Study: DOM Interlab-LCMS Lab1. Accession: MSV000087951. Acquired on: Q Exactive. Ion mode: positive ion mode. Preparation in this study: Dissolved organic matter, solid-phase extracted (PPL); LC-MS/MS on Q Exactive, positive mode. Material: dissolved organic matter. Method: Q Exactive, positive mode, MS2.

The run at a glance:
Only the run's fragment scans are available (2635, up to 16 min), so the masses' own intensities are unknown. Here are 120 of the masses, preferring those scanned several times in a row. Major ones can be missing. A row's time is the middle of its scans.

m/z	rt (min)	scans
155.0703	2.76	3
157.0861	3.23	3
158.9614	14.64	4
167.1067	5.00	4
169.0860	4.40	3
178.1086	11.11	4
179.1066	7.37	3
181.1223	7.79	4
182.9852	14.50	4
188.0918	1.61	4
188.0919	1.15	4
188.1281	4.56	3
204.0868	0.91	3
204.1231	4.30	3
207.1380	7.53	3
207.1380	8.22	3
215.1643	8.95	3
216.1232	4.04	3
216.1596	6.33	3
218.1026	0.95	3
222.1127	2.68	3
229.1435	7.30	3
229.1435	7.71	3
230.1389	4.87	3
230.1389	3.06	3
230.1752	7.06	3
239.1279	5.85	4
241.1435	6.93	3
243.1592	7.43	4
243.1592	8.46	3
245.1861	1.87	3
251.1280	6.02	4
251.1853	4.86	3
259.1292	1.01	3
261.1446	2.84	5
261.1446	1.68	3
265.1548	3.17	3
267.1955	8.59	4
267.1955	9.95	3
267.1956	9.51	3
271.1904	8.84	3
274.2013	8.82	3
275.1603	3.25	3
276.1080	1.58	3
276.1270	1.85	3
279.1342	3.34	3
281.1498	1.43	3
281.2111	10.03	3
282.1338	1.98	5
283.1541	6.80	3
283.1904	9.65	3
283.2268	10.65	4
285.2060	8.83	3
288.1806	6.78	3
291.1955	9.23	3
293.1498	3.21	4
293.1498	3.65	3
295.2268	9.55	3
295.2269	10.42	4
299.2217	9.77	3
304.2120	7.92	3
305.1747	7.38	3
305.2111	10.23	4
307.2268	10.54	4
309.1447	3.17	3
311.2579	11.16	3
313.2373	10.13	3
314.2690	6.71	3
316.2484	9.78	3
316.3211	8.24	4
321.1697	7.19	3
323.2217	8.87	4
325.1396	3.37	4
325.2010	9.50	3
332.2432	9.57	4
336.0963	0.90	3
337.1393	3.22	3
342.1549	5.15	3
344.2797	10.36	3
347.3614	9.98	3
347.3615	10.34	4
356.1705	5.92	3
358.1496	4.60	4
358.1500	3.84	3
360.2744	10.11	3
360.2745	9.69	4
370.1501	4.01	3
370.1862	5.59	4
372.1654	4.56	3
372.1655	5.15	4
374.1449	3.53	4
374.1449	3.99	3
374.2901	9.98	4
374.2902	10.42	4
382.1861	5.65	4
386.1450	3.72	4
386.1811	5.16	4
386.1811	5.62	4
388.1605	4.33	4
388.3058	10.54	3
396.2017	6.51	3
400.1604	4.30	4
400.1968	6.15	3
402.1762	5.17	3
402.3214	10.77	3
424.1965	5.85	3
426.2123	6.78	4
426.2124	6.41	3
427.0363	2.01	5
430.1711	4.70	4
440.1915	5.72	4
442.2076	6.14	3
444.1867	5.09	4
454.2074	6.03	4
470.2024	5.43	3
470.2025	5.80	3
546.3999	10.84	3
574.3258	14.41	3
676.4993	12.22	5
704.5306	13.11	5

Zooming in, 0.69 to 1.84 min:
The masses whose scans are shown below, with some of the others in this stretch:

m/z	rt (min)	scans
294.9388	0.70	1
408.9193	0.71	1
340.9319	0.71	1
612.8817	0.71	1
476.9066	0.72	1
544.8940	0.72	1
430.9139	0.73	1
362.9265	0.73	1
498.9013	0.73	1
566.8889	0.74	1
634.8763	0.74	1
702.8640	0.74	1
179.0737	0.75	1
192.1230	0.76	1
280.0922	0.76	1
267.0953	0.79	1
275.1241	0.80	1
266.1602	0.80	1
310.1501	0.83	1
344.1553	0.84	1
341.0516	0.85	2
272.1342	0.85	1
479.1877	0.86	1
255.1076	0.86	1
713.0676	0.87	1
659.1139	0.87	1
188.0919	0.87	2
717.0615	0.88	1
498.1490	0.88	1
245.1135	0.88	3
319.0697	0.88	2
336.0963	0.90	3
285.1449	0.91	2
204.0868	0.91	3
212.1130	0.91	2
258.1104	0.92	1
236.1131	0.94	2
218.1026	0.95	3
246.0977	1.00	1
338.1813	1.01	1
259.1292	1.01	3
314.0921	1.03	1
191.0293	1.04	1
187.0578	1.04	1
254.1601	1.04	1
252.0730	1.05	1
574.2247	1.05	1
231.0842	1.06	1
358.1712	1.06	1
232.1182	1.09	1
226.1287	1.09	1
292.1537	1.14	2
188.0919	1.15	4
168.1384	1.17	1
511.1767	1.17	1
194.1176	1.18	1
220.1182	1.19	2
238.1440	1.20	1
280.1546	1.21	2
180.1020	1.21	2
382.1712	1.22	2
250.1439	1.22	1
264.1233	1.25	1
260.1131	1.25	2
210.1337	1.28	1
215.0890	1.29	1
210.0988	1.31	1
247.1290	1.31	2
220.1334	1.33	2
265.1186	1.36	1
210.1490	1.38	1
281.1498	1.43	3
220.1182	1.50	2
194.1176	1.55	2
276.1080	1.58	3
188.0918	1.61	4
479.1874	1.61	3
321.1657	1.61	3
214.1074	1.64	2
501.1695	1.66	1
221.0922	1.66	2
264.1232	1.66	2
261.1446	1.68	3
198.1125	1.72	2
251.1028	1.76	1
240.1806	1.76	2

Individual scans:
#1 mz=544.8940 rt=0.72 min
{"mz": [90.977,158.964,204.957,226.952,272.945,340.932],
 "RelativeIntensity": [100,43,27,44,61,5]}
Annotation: Likely inorganic or metal-containing ion.

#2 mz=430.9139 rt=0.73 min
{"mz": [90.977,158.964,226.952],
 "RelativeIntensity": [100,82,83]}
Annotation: Likely salt cluster ion.

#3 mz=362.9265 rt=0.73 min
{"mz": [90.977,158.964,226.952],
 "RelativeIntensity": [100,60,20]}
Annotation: Likely salt cluster ion.

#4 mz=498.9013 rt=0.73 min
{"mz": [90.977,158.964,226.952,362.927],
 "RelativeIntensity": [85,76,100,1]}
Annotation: Likely salt cluster ion.

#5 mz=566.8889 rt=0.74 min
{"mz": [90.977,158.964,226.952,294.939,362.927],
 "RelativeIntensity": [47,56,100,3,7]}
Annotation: Likely salt cluster ion.

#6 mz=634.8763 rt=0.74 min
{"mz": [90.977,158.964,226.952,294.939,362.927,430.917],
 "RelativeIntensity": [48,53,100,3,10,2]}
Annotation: Likely salt cluster ion.

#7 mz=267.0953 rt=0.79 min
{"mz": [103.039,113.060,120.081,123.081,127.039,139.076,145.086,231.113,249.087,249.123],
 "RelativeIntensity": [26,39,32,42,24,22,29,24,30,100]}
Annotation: The ion is C10H16N2NaO5+. Likely class: Carboxylic acids and derivatives. Another ion of the same compound would help confirm this.
Assigned peaks: 145.086 = C7H13O3+; 139.076 = C8H11O2+; 127.039 = C6H7O3+; 123.081 = C8H11O+; 120.081 = C8H10N+; 113.060 = C6H9O2+; 103.039 = C4H7O3+

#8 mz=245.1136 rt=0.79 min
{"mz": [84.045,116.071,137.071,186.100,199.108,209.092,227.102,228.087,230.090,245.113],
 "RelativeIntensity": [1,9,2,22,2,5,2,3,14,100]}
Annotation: Likely Palythine, COC1=C(NCC(=O)O)CC(O)(CO)CC1=N (C10H16N2O5, [M+H]+). Likely class: Carboxylic acids and derivatives.
Assigned peaks: 245.113 = C10H17N2O5+ (precursor); 230.090 = C9H14N2O5+•; 228.087 = C10H14NO5+; 227.102 = C10H15N2O4+; 209.092 = C10H13N2O3+; 199.108 = C9H15N2O3+; 137.071 = C7H9N2O+; 116.071 = C5H10NO2+; 84.045 = C4H6NO+
Candidates for C10H16N2O5 [M+H]+, with the chance of each: Palythine, COC1=C(NCC(=O)O)CC(O)(CO)CC1=N: 0.76; other: 0.24

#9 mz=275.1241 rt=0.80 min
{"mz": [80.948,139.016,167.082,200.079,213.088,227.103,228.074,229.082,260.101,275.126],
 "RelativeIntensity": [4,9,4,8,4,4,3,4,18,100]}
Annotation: Precursor loses C2H6O to 229.082. Low-mass fragments fit 167.082 C8H11N2O2+. No formula scored well. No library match.

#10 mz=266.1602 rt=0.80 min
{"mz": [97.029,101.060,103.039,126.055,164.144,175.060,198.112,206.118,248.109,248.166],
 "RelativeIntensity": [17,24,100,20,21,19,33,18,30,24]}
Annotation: Low-mass fragments fit 103.039 C4H7O3+, 101.060 C5H9O2+. No formula scored well. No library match.

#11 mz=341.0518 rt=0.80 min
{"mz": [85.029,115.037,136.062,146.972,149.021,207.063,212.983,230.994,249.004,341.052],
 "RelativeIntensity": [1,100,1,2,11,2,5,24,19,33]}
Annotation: Likely O=S(=O)(O)CC1OC(OCC(O)CO)C(O)C(O)C1O or a close isomer (C9H18O10S, [M+Na]+). Likely class: Glycerolipids.
Assigned peaks: 341.052 = C9H18NaO10S+ (precursor); 249.004 = C6H10NaO7S+; 115.037 = C3H8NaO3+

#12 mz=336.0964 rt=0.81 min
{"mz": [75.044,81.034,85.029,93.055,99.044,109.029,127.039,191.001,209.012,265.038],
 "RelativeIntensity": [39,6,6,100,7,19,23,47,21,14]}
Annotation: Elutes with scan 11, and together they fit one molecule, C9H18O10S, as [M+Na]+ there and [M+NH4]+ here. [M+NH4]+ of C9H18O10S; a weak lead is O=S(=O)(O)CC1OC(OCC(O)CO)C(O)C(O)C1O or something close to it. Likely class: Glycerolipids.
Assigned peaks: 265.038 = C9H13O7S+; 209.012 = C6H9O6S+; 191.001 = C6H7O5S+; 127.039 = C6H7O3+; 109.029 = C6H5O2+; 99.044 = C5H7O2+; 93.055 = C3H9O3+; 85.029 = C4H5O2+; 81.034 = C5H5O+; 75.044 = C3H7O2+

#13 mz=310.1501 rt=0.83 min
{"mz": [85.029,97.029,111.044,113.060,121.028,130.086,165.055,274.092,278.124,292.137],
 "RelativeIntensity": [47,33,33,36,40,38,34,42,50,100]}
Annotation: Ion C12H24NO8+, likely [M+H]+ of C12H23NO8; structure open.
Assigned peaks: 278.124 = C11H20NO7+; 165.055 = C9H9O3+; 130.086 = C6H12NO2+; 121.028 = C7H5O2+; 113.060 = C6H9O2+; 111.044 = C6H7O2+; 97.029 = C5H5O2+; 85.029 = C4H5O2+

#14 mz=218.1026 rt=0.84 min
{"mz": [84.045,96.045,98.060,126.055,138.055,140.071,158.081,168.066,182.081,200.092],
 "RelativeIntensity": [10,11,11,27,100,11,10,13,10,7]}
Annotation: [M+H-H2O]+ of C9H17NO6; a weak lead is COC1C(CO)OC(O)C(NC(C)=O)C1O or something close to it. Likely class: Organooxygen compounds.
Assigned peaks: 200.092 = C9H14NO4+; 182.081 = C9H12NO3+; 168.066 = C8H10NO3+; 158.081 = C7H12NO3+; 140.071 = C7H10NO2+; 138.055 = C7H8NO2+; 126.055 = C6H8NO2+; 98.060 = C5H8NO+; 96.045 = C5H6NO+; 84.045 = C4H6NO+
Candidates for C9H17NO6 [M+H-H2O]+, with the chance of each: COC1C(CO)OC(O)C(NC(C)=O)C1O: 0.16; COC1C(O)C(CO)OC(O)C1NC(C)=O: 0.16; COCC1OC(O)C(NC(C)=O)C(O)C1O: 0.09; Methyl 2-acetamido-2-deoxy-glucopyranoside, COC1OC(CO)C(O)C(O)C1NC(C)=O: 0.07; other: 0.52

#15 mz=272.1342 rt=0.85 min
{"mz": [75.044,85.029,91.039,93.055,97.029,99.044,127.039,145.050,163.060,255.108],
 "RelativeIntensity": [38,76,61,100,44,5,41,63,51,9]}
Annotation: [M+NH4]+ of C9H18O8; a weak lead is 2-(alpha-galactosyl)glycerol, OCC(CO)OC1OC(CO)C(O)C(O)C1O or something close to it. Likely class: Glycerolipids.
Assigned peaks: 255.108 = C9H19O8+; 163.060 = C6H11O5+; 145.050 = C6H9O4+; 127.039 = C6H7O3+; 99.044 = C5H7O2+; 97.029 = C5H5O2+; 93.055 = C3H9O3+; 91.039 = C3H7O3+; 85.029 = C4H5O2+; 75.044 = C3H7O2+

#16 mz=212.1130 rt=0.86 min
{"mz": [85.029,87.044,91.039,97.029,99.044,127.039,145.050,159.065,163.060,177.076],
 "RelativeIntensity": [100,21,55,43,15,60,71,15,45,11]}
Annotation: [M+NH4]+ of C7H14O6; a weak lead is Methyl beta-galactoside, COC1OC(CO)C(O)C(O)C1O or something close to it. Likely class: Organooxygen compounds.
Assigned peaks: 177.076 = C7H13O5+; 163.060 = C6H11O5+; 159.065 = C7H11O4+; 145.050 = C6H9O4+; 127.039 = C6H7O3+; 99.044 = C5H7O2+; 97.029 = C5H5O2+; 91.039 = C3H7O3+; 87.044 = C4H7O2+; 85.029 = C4H5O2+

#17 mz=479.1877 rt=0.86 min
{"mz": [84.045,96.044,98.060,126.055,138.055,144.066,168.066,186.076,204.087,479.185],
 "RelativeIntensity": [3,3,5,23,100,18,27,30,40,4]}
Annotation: Likely (NAG)(NAM)-None, CC(=O)NC1C(OC2C(CO)OC(O)C(NC(C)=O)C2OC(C)C(=O)O)OC(CO)C(O)C1O or a close isomer (C19H32N2O13, [M+H-H2O]+). Likely class: Organooxygen compounds.
Assigned peaks: 479.185 = C19H31N2O12+ (precursor); 204.087 = C8H14NO5+; 186.076 = C8H12NO4+; 168.066 = C8H10NO3+; 144.066 = C6H10NO3+; 138.055 = C7H8NO2+; 126.055 = C6H8NO2+; 98.060 = C5H8NO+
Candidates, with the chance of each: (NAG)(NAM)-None, CC(=O)NC1C(OC2C(CO)OC(O)C(NC(C)=O)C2OC(C)C(=O)O)OC(CO)C(O)C1O as [M+H-H2O]+: 0.24; (NAG)(anNAM)-None, CC(=O)NC1C(OC2C3COC(O3)C(NC(C)=O)C2OC(C)C(=O)O)OC(CO)C(O)C1O as [M+H]+: 0.07; beta-MurNAc-(1->4)-GlcpNAc, CC(=O)NC1C(O)OC(CO)C(OC2OC(CO)C(O)C(OC(C)C(=O)O)C2NC(C)=O)C1O as [M+H-H2O]+: 0.07; CC(=O)NC1C(OC(=O)C(C)OC2C(O)C(CO)OC(O)C2NC(C)=O)OC(CO)C(O)C1O as [M+H-H2O]+: 0.03; other: 0.59

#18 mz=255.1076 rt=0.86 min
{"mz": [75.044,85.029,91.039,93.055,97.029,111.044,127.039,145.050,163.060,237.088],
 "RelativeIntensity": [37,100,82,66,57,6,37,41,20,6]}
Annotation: Elutes with scan 15, and the two masses fit one molecule, C9H18O8, as [M+NH4]+ there and [M+H]+ here. Without that clue: [M+H]+ of C9H18O8; a weak lead is OCC(O)COC1OC(CO)C(O)C(O)C1O or something close to it.
Assigned peaks: 163.060 = C6H11O5+; 145.050 = C6H9O4+; 127.039 = C6H7O3+; 111.044 = C6H7O2+; 97.029 = C5H5O2+; 93.055 = C3H9O3+; 91.039 = C3H7O3+; 85.029 = C4H5O2+; 75.044 = C3H7O2+

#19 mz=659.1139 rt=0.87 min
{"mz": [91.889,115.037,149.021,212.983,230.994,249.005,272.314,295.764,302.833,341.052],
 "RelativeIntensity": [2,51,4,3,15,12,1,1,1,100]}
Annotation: Appears at about the same time as scan 11, and together they fit one molecule, C9H18O10S, as [M+Na]+ there and [2M+Na]+ here. The ion is then C18H36NaO20S2+.
Assigned peaks: 115.037 = C3H8NaO3+

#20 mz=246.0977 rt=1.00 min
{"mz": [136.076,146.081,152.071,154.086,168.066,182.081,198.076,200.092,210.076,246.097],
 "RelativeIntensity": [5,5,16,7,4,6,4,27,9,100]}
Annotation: Tentatively Mycosporine glycine, COC1=C(NCC(=O)O)CC(O)(CO)CC1=O (C10H15NO6, [M+H]+). Likely class: Carboxylic acids and derivatives.
Assigned peaks: 246.097 = C10H16NO6+ (precursor); 210.076 = C10H12NO4+; 200.092 = C9H14NO4+; 198.076 = C9H12NO4+; 182.081 = C9H12NO3+; 168.066 = C8H10NO3+; 154.086 = C8H12NO2+; 152.071 = C8H10NO2+; 146.081 = C6H12NO3+; 136.076 = C8H10NO+
Candidates for C10H15NO6 [M+H]+, with the chance of each: Mycosporine glycine, COC1=C(NCC(=O)O)CC(O)(CO)CC1=O: 0.53; other: 0.47

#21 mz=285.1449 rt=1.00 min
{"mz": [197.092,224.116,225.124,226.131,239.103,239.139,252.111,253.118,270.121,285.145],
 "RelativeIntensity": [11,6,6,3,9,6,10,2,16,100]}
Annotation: Likely Palythene, CC=CNC1=C(OC)C(=NCC(=O)O)CC(O)(CO)C1 (C13H20N2O5, [M+H]+). Likely class: Carboxylic acids and derivatives.
Assigned peaks: 285.145 = C13H21N2O5+ (precursor); 270.121 = C12H18N2O5+•; 253.118 = C12H17N2O4+; 252.111 = C12H16N2O4+•; 239.139 = C12H19N2O3+; 239.103 = C11H15N2O4+; 226.131 = C11H18N2O3+•; 225.124 = C11H17N2O3+; 224.116 = C11H16N2O3+•; 197.092 = C9H13N2O3+
Candidates for C13H20N2O5 [M+H]+, with the chance of each: Palythene, CC=CNC1=C(OC)C(=NCC(=O)O)CC(O)(CO)C1: 0.76; other: 0.24

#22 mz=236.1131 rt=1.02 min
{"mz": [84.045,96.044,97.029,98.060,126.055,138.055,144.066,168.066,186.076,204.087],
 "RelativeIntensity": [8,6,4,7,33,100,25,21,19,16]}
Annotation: Likely Methyl 2-acetamido-2-deoxy-glucopyranoside, COC1OC(CO)C(O)C(O)C1NC(C)=O or a close isomer (C9H17NO6, [M+H]+). Likely class: Organooxygen compounds.
Assigned peaks: 204.087 = C8H14NO5+; 186.076 = C8H12NO4+; 168.066 = C8H10NO3+; 144.066 = C6H10NO3+; 138.055 = C7H8NO2+; 126.055 = C6H8NO2+; 98.060 = C5H8NO+; 96.044 = C5H6NO+; 84.045 = C4H6NO+

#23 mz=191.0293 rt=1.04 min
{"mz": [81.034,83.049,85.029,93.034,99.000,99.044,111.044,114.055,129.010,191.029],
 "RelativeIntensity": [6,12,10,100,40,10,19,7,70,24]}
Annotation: Formula candidates: C8H12ClOS+ 0.09. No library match.

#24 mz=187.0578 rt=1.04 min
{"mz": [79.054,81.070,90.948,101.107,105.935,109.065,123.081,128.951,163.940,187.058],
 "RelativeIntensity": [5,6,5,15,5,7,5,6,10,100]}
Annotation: No formula scored well. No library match.

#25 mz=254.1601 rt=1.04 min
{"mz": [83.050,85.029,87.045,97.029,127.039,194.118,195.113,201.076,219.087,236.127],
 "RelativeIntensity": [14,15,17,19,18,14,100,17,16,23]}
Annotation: No formula scored well. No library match.

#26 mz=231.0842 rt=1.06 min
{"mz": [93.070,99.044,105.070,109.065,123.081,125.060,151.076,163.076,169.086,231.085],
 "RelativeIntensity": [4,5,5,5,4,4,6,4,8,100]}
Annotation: Low-mass fragments fit 105.070 C8H9+, 93.070 C7H9+. No formula scored well. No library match.

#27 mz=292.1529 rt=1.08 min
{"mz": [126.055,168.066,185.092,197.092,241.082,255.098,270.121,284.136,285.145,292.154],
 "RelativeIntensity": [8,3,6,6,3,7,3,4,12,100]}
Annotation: Low-mass fragments fit 168.066 C8H10NO3+, 126.055 C6H8NO2+. No formula scored well. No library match.

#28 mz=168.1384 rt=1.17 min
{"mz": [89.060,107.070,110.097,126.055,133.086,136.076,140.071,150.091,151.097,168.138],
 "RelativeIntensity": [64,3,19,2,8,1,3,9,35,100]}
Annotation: Ion formula probably C10H18NO+.

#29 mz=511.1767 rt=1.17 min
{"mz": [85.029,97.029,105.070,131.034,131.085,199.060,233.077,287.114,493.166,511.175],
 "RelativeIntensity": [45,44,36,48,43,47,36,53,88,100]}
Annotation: Precursor loses H2O to 493.166. Low-mass fragments fit 131.085 C10H11+, 131.034 C5H7O4+, 105.070 C8H9+, 97.029 C5H5O2+, 85.029 C4H5O2+. No formula scored well. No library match.

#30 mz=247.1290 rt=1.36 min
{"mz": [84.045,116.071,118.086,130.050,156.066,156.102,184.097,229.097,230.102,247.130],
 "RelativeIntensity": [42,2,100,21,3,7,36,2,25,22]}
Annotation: Likely gamma-glutamylvaline, CC(C)C(NC(=O)CCC(N)C(=O)O)C(=O)O (C10H18N2O5, [M+H]+). Likely class: Carboxylic acids and derivatives.
Assigned peaks: 247.130 = C10H19N2O5+ (precursor); 230.102 = C10H16NO5+; 184.097 = C9H14NO3+; 156.102 = C8H14NO2+; 130.050 = C5H8NO3+; 118.086 = C5H12NO2+; 84.045 = C4H6NO+
Candidates for C10H18N2O5 [M+H]+, with the chance of each: gamma-glutamylvaline, CC(C)C(NC(=O)CCC(N)C(=O)O)C(=O)O: 0.72; 2-amino-5-[[(1S)-1-carboxybutyl]amino]-5-oxopentanoic acid, CCCC(NC(=O)CCC(N)C(=O)O)C(=O)O: 0.08; other: 0.20

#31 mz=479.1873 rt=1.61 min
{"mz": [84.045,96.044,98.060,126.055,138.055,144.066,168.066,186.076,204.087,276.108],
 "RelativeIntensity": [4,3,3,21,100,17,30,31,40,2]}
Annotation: Likely (NAG)(NAM)-None, CC(=O)NC1C(OC2C(CO)OC(O)C(NC(C)=O)C2OC(C)C(=O)O)OC(CO)C(O)C1O or a close isomer (C19H32N2O13, [M+H-H2O]+). Likely class: Organooxygen compounds.
Assigned peaks: 204.087 = C8H14NO5+; 186.076 = C8H12NO4+; 168.066 = C8H10NO3+; 144.066 = C6H10NO3+; 138.055 = C7H8NO2+; 126.055 = C6H8NO2+; 84.045 = C4H6NO+
Candidates, with the chance of each: (NAG)(NAM)-None, CC(=O)NC1C(OC2C(CO)OC(O)C(NC(C)=O)C2OC(C)C(=O)O)OC(CO)C(O)C1O as [M+H-H2O]+: 0.38; (NAG)(anNAM)-None, CC(=O)NC1C(OC2C3COC(O3)C(NC(C)=O)C2OC(C)C(=O)O)OC(CO)C(O)C1O as [M+H]+: 0.07; beta-MurNAc-(1->4)-GlcpNAc, CC(=O)NC1C(O)OC(CO)C(OC2OC(CO)C(O)C(OC(C)C(=O)O)C2NC(C)=O)C1O as [M+H-H2O]+: 0.07; CC(=O)NC1C(OC(=O)C(C)OC2C(O)C(CO)OC(O)C2NC(C)=O)OC(CO)C(O)C1O as [M+H-H2O]+: 0.03; other: 0.45

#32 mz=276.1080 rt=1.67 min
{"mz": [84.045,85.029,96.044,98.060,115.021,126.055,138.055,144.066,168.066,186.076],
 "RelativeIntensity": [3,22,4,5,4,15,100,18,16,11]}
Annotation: The ion is C11H18NO7+. Likely class: Organooxygen compounds.
Assigned peaks: 186.076 = C8H12NO4+; 168.066 = C8H10NO3+; 144.066 = C6H10NO3+; 138.055 = C7H8NO2+; 126.055 = C6H8NO2+; 98.060 = C5H8NO+; 96.044 = C5H6NO+; 85.029 = C4H5O2+

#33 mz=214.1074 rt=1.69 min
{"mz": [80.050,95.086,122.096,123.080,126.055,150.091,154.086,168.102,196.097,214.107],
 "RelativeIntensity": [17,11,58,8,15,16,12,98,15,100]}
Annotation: [M+H]+, C10H15NO4, C=C(C)C1CNC(C(=O)O)C1CC(=O)O, kainic acid [level 2]. Class: Organic acids and derivatives / Carboxylic acids and derivatives.
Assigned peaks: 214.107 = C10H16NO4+ (precursor); 196.097 = C10H14NO3+; 168.102 = C9H14NO2+; 154.086 = C8H12NO2+; 150.091 = C9H12NO+; 126.055 = C6H8NO2+; 123.080 = C8H11O+; 122.096 = C8H12N+; 95.086 = C7H11+; 80.050 = C5H6N+

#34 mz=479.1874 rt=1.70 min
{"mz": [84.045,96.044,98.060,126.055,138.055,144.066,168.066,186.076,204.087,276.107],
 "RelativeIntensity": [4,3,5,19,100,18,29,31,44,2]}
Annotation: Likely (NAG)(NAM)-None, CC(=O)NC1C(OC2C(CO)OC(O)C(NC(C)=O)C2OC(C)C(=O)O)OC(CO)C(O)C1O or a close isomer (C19H32N2O13, [M+H-H2O]+). Likely class: Organooxygen compounds.
Assigned peaks: 204.087 = C8H14NO5+; 186.076 = C8H12NO4+; 168.066 = C8H10NO3+; 144.066 = C6H10NO3+; 138.055 = C7H8NO2+; 126.055 = C6H8NO2+; 98.060 = C5H8NO+
Candidates, with the chance of each: (NAG)(NAM)-None, CC(=O)NC1C(OC2C(CO)OC(O)C(NC(C)=O)C2OC(C)C(=O)O)OC(CO)C(O)C1O as [M+H-H2O]+: 0.38; (NAG)(anNAM)-None, CC(=O)NC1C(OC2C3COC(O3)C(NC(C)=O)C2OC(C)C(=O)O)OC(CO)C(O)C1O as [M+H]+: 0.07; beta-MurNAc-(1->4)-GlcpNAc, CC(=O)NC1C(O)OC(CO)C(OC2OC(CO)C(O)C(OC(C)C(=O)O)C2NC(C)=O)C1O as [M+H-H2O]+: 0.07; CC(=O)NC1C(OC(=O)C(C)OC2C(O)C(CO)OC(O)C2NC(C)=O)OC(CO)C(O)C1O as [M+H-H2O]+: 0.03; other: 0.45

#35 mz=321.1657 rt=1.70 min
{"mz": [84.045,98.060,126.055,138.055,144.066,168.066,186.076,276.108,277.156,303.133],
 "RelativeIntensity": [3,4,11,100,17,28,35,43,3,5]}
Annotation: The ion is C13H25N2O7+. Likely class: Organooxygen compounds.
Assigned peaks: 276.108 = C11H18NO7+; 186.076 = C8H12NO4+; 168.066 = C8H10NO3+; 144.066 = C6H10NO3+; 138.055 = C7H8NO2+; 126.055 = C6H8NO2+; 98.060 = C5H8NO+

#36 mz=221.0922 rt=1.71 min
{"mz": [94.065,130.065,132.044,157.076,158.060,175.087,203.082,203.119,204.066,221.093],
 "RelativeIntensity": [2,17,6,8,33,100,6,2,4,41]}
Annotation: Tentatively Oxindolylalanine, NC(CC1C(=O)Nc2ccccc21)C(=O)O (C11H12N2O3, [M+H]+). Likely class: Indoles and derivatives.
Assigned peaks: 221.093 = C11H13N2O3+ (precursor); 204.066 = C11H10NO3+; 203.082 = C11H11N2O2+; 175.087 = C10H11N2O+; 158.060 = C10H8NO+; 157.076 = C10H9N2+; 132.044 = C8H6NO+; 130.065 = C9H8N+
Candidates for C11H12N2O3 [M+H]+, with the chance of each: Oxindolylalanine, NC(CC1C(=O)Nc2ccccc21)C(=O)O: 0.64; O=C(O)C1CC2c3ccccc3NOC2N1: 0.04; 2-(3-amino-2-oxo-3,4-dihydro-1H-quinolin-4-yl)acetic acid, NC1C(=O)Nc2ccccc2C1CC(=O)O: 0.04; O=C(O)C1CC2(O)c3ccccc3NC2N1: 0.03; other: 0.25

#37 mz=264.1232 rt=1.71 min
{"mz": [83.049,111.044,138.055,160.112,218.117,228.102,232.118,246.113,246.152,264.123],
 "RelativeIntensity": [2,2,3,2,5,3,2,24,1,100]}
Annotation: The ion is C14H18NO4+.
Assigned peaks: 264.123 = C14H18NO4+ (precursor); 246.113 = C14H16NO3+; 228.102 = C14H14NO2+; 218.117 = C13H16NO2+; 160.112 = C11H14N+; 138.055 = C7H8NO2+; 111.044 = C6H7O2+; 83.049 = C5H7O+

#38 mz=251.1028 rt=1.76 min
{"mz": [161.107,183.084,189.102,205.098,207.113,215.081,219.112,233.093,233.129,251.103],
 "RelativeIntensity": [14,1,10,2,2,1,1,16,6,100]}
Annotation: The ion is C12H15N2O4+.
Assigned peaks: 251.103 = C12H15N2O4+ (precursor); 233.093 = C12H13N2O3+; 215.081 = C12H11N2O2+; 207.113 = C11H15N2O2+; 205.098 = C11H13N2O2+; 189.102 = C11H13N2O+; 161.107 = C10H13N2+

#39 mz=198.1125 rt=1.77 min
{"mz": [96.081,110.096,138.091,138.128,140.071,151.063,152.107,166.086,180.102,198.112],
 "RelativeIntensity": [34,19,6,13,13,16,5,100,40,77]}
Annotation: The ion is C10H16NO3+.
Assigned peaks: 198.112 = C10H16NO3+ (precursor); 180.102 = C10H14NO2+; 166.086 = C9H12NO2+; 152.107 = C9H14NO+; 151.063 = C8H9NO2+•; 140.071 = C7H10NO2+; 138.091 = C8H12NO+; 110.096 = C7H12N+; 96.081 = C6H10N+

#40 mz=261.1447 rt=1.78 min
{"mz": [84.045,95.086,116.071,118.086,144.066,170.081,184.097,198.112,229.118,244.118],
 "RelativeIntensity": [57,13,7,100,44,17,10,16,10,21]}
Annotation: Ion C11H21N2O5+, likely [M+H]+ of C11H20N2O5; structure open. Likely class: Carboxylic acids and derivatives.
Assigned peaks: 244.118 = C11H18NO5+; 229.118 = C10H17N2O4+; 198.112 = C10H16NO3+; 184.097 = C9H14NO3+; 170.081 = C8H12NO3+; 144.066 = C6H10NO3+; 118.086 = C5H12NO2+; 116.071 = C5H10NO2+; 95.086 = C7H11+; 84.045 = C4H6NO+
Candidates for C11H20N2O5 [M+H]+, with the chance of each: COC(=O)C(N)CCC(=O)NC(C(=O)O)C(C)C (in silico): 0.16; other: 0.84

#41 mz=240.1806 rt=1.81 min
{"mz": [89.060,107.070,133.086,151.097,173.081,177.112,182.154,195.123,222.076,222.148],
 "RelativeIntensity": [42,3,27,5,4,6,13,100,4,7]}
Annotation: Ion C10H26NO5+, likely [M+NH4]+ of C10H22O5; structure open. Likely class: Organooxygen compounds.
Assigned peaks: 195.123 = C8H19O5+; 177.112 = C8H17O4+; 151.097 = C6H15O4+; 89.060 = C4H9O2+
Candidates for C10H22O5 [M+NH4]+, with the chance of each: 3,6,9,12-Tetraoxatetradecan-1-ol, CCOCCOCCOCCOCCO: 0.43; other: 0.57

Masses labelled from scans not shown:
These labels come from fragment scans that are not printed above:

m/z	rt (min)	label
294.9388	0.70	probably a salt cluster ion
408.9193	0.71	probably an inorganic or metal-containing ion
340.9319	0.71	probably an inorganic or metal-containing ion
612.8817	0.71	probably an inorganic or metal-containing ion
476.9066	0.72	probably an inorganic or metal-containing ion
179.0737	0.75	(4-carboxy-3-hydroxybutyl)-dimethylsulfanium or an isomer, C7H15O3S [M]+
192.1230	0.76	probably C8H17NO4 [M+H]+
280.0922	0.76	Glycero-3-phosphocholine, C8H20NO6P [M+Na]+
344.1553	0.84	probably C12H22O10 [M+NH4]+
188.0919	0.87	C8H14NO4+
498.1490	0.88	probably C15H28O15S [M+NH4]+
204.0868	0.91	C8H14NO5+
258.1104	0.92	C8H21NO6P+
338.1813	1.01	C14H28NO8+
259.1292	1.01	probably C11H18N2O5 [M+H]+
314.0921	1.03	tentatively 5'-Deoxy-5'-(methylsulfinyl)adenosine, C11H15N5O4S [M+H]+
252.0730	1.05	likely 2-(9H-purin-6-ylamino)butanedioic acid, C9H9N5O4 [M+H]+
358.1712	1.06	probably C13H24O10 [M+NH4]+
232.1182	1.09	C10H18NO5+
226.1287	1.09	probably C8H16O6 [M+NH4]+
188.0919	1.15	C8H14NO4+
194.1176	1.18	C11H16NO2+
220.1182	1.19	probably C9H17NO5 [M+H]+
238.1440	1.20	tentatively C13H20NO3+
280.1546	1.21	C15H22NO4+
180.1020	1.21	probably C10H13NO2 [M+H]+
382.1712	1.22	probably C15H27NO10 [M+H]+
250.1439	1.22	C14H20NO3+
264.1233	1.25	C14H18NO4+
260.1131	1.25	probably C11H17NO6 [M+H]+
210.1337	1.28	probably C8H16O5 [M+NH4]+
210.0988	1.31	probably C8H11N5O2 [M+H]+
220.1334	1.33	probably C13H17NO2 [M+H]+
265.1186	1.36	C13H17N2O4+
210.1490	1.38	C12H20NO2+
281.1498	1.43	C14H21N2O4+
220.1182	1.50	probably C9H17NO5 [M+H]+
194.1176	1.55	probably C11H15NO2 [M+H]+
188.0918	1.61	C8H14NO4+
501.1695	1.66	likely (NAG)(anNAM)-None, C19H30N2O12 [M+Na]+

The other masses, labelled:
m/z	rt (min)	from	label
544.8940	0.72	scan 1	probably an inorganic or metal-containing ion
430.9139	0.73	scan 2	probably a salt cluster ion
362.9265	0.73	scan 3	probably a salt cluster ion
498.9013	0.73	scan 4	probably a salt cluster ion
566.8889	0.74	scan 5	probably a salt cluster ion
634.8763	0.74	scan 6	probably a salt cluster ion
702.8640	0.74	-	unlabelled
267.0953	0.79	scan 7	probably C10H16N2NaO5+
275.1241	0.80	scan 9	unlabelled
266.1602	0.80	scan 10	unlabelled
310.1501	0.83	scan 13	probably C12H23NO8 [M+H]+
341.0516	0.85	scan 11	likely O=S(=O)(O)CC1OC(OCC(O)CO)C(O)C(O)C1O or an isomer, C9H18O10S [M+Na]+
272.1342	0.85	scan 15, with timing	tentatively 2-(alpha-galactosyl)glycerol or an isomer, C9H18O8 [M+NH4]+, though it may just be [M+NH4]+ of the molecule that gives 255.1076 (tentatively OCC(O)COC1OC(CO)C(O)C(O)C1O or an isomer)
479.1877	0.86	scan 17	likely (NAG)(NAM)-None or an isomer, C19H32N2O13 [M+H-H2O]+
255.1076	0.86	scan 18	tentatively OCC(O)COC1OC(CO)C(O)C(O)C1O or an isomer, C9H18O8 [M+H]+
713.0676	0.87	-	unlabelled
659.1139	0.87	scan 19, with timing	probably [2M+Na]+ of the molecule that gives 341.0516 (likely O=S(=O)(O)CC1OC(OCC(O)CO)C(O)C(O)C1O or an isomer)
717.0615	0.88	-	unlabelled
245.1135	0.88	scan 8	likely Palythine, C10H16N2O5 [M+H]+
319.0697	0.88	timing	probably [M+H]+ of the molecule that gives 341.0516 (likely O=S(=O)(O)CC1OC(OCC(O)CO)C(O)C(O)C1O or an isomer)
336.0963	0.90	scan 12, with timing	probably [M+NH4]+ of the molecule that gives 341.0516 (likely O=S(=O)(O)CC1OC(OCC(O)CO)C(O)C(O)C1O or an isomer)
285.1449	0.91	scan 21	likely Palythene, C13H20N2O5 [M+H]+
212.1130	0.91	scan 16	tentatively Methyl beta-galactoside or an isomer, C7H14O6 [M+NH4]+
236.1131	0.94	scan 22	likely Methyl 2-acetamido-2-deoxy-glucopyranoside or an isomer, C9H17NO6 [M+H]+
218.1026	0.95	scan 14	tentatively COC1C(CO)OC(O)C(NC(C)=O)C1O or an isomer, C9H17NO6 [M+H-H2O]+
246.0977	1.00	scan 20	tentatively Mycosporine glycine, C10H15NO6 [M+H]+
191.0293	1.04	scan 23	unlabelled
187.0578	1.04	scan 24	unlabelled
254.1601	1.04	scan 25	unlabelled
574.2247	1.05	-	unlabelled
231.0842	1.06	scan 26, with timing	probably [M+Na]+ of the molecule that gives 226.1287 (C8H16O6)
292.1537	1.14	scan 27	unlabelled
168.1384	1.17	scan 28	tentatively C10H18NO+
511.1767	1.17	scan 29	unlabelled
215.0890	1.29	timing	probably [M+Na]+ of the molecule that gives 210.1337 (C8H16O5)
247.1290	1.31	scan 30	likely gamma-glutamylvaline, C10H18N2O5 [M+H]+
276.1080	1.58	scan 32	C11H18NO7+
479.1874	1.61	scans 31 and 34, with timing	likely (NAG)(NAM)-None or an isomer, C19H32N2O13 [M+H-H2O]+, though it may just be [M+H]+ of the molecule that gives 501.1695 (likely (NAG)(anNAM)-None)
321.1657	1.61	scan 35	C13H25N2O7+
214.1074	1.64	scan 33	putatively kainic acid, C10H15NO4 [M+H]+
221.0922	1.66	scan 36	tentatively Oxindolylalanine, C11H12N2O3 [M+H]+
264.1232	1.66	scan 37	C14H18NO4+
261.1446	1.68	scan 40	probably C11H20N2O5 [M+H]+
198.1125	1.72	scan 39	C10H16NO3+
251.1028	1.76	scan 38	C12H15N2O4+
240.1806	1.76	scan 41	probably C10H22O5 [M+NH4]+

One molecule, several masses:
- At 0.85 min, 4 masses probably come from one molecule, likely O=S(=O)(O)CC1OC(OCC(O)CO)C(O)C(O)C1O or an isomer (C9H18O10S): 341.0516 [M+Na]+, 319.0697 [M+H]+, 336.0963 [M+NH4]+ and 659.1139 [2M+Na]+.
- At 1.09 min, 2 masses probably come from one molecule, C8H16O6: 226.1287 [M+NH4]+ and 231.0842 [M+Na]+.
- At 1.28 min, 2 masses probably come from one molecule, C8H16O5: 210.1337 [M+NH4]+ and 215.0890 [M+Na]+.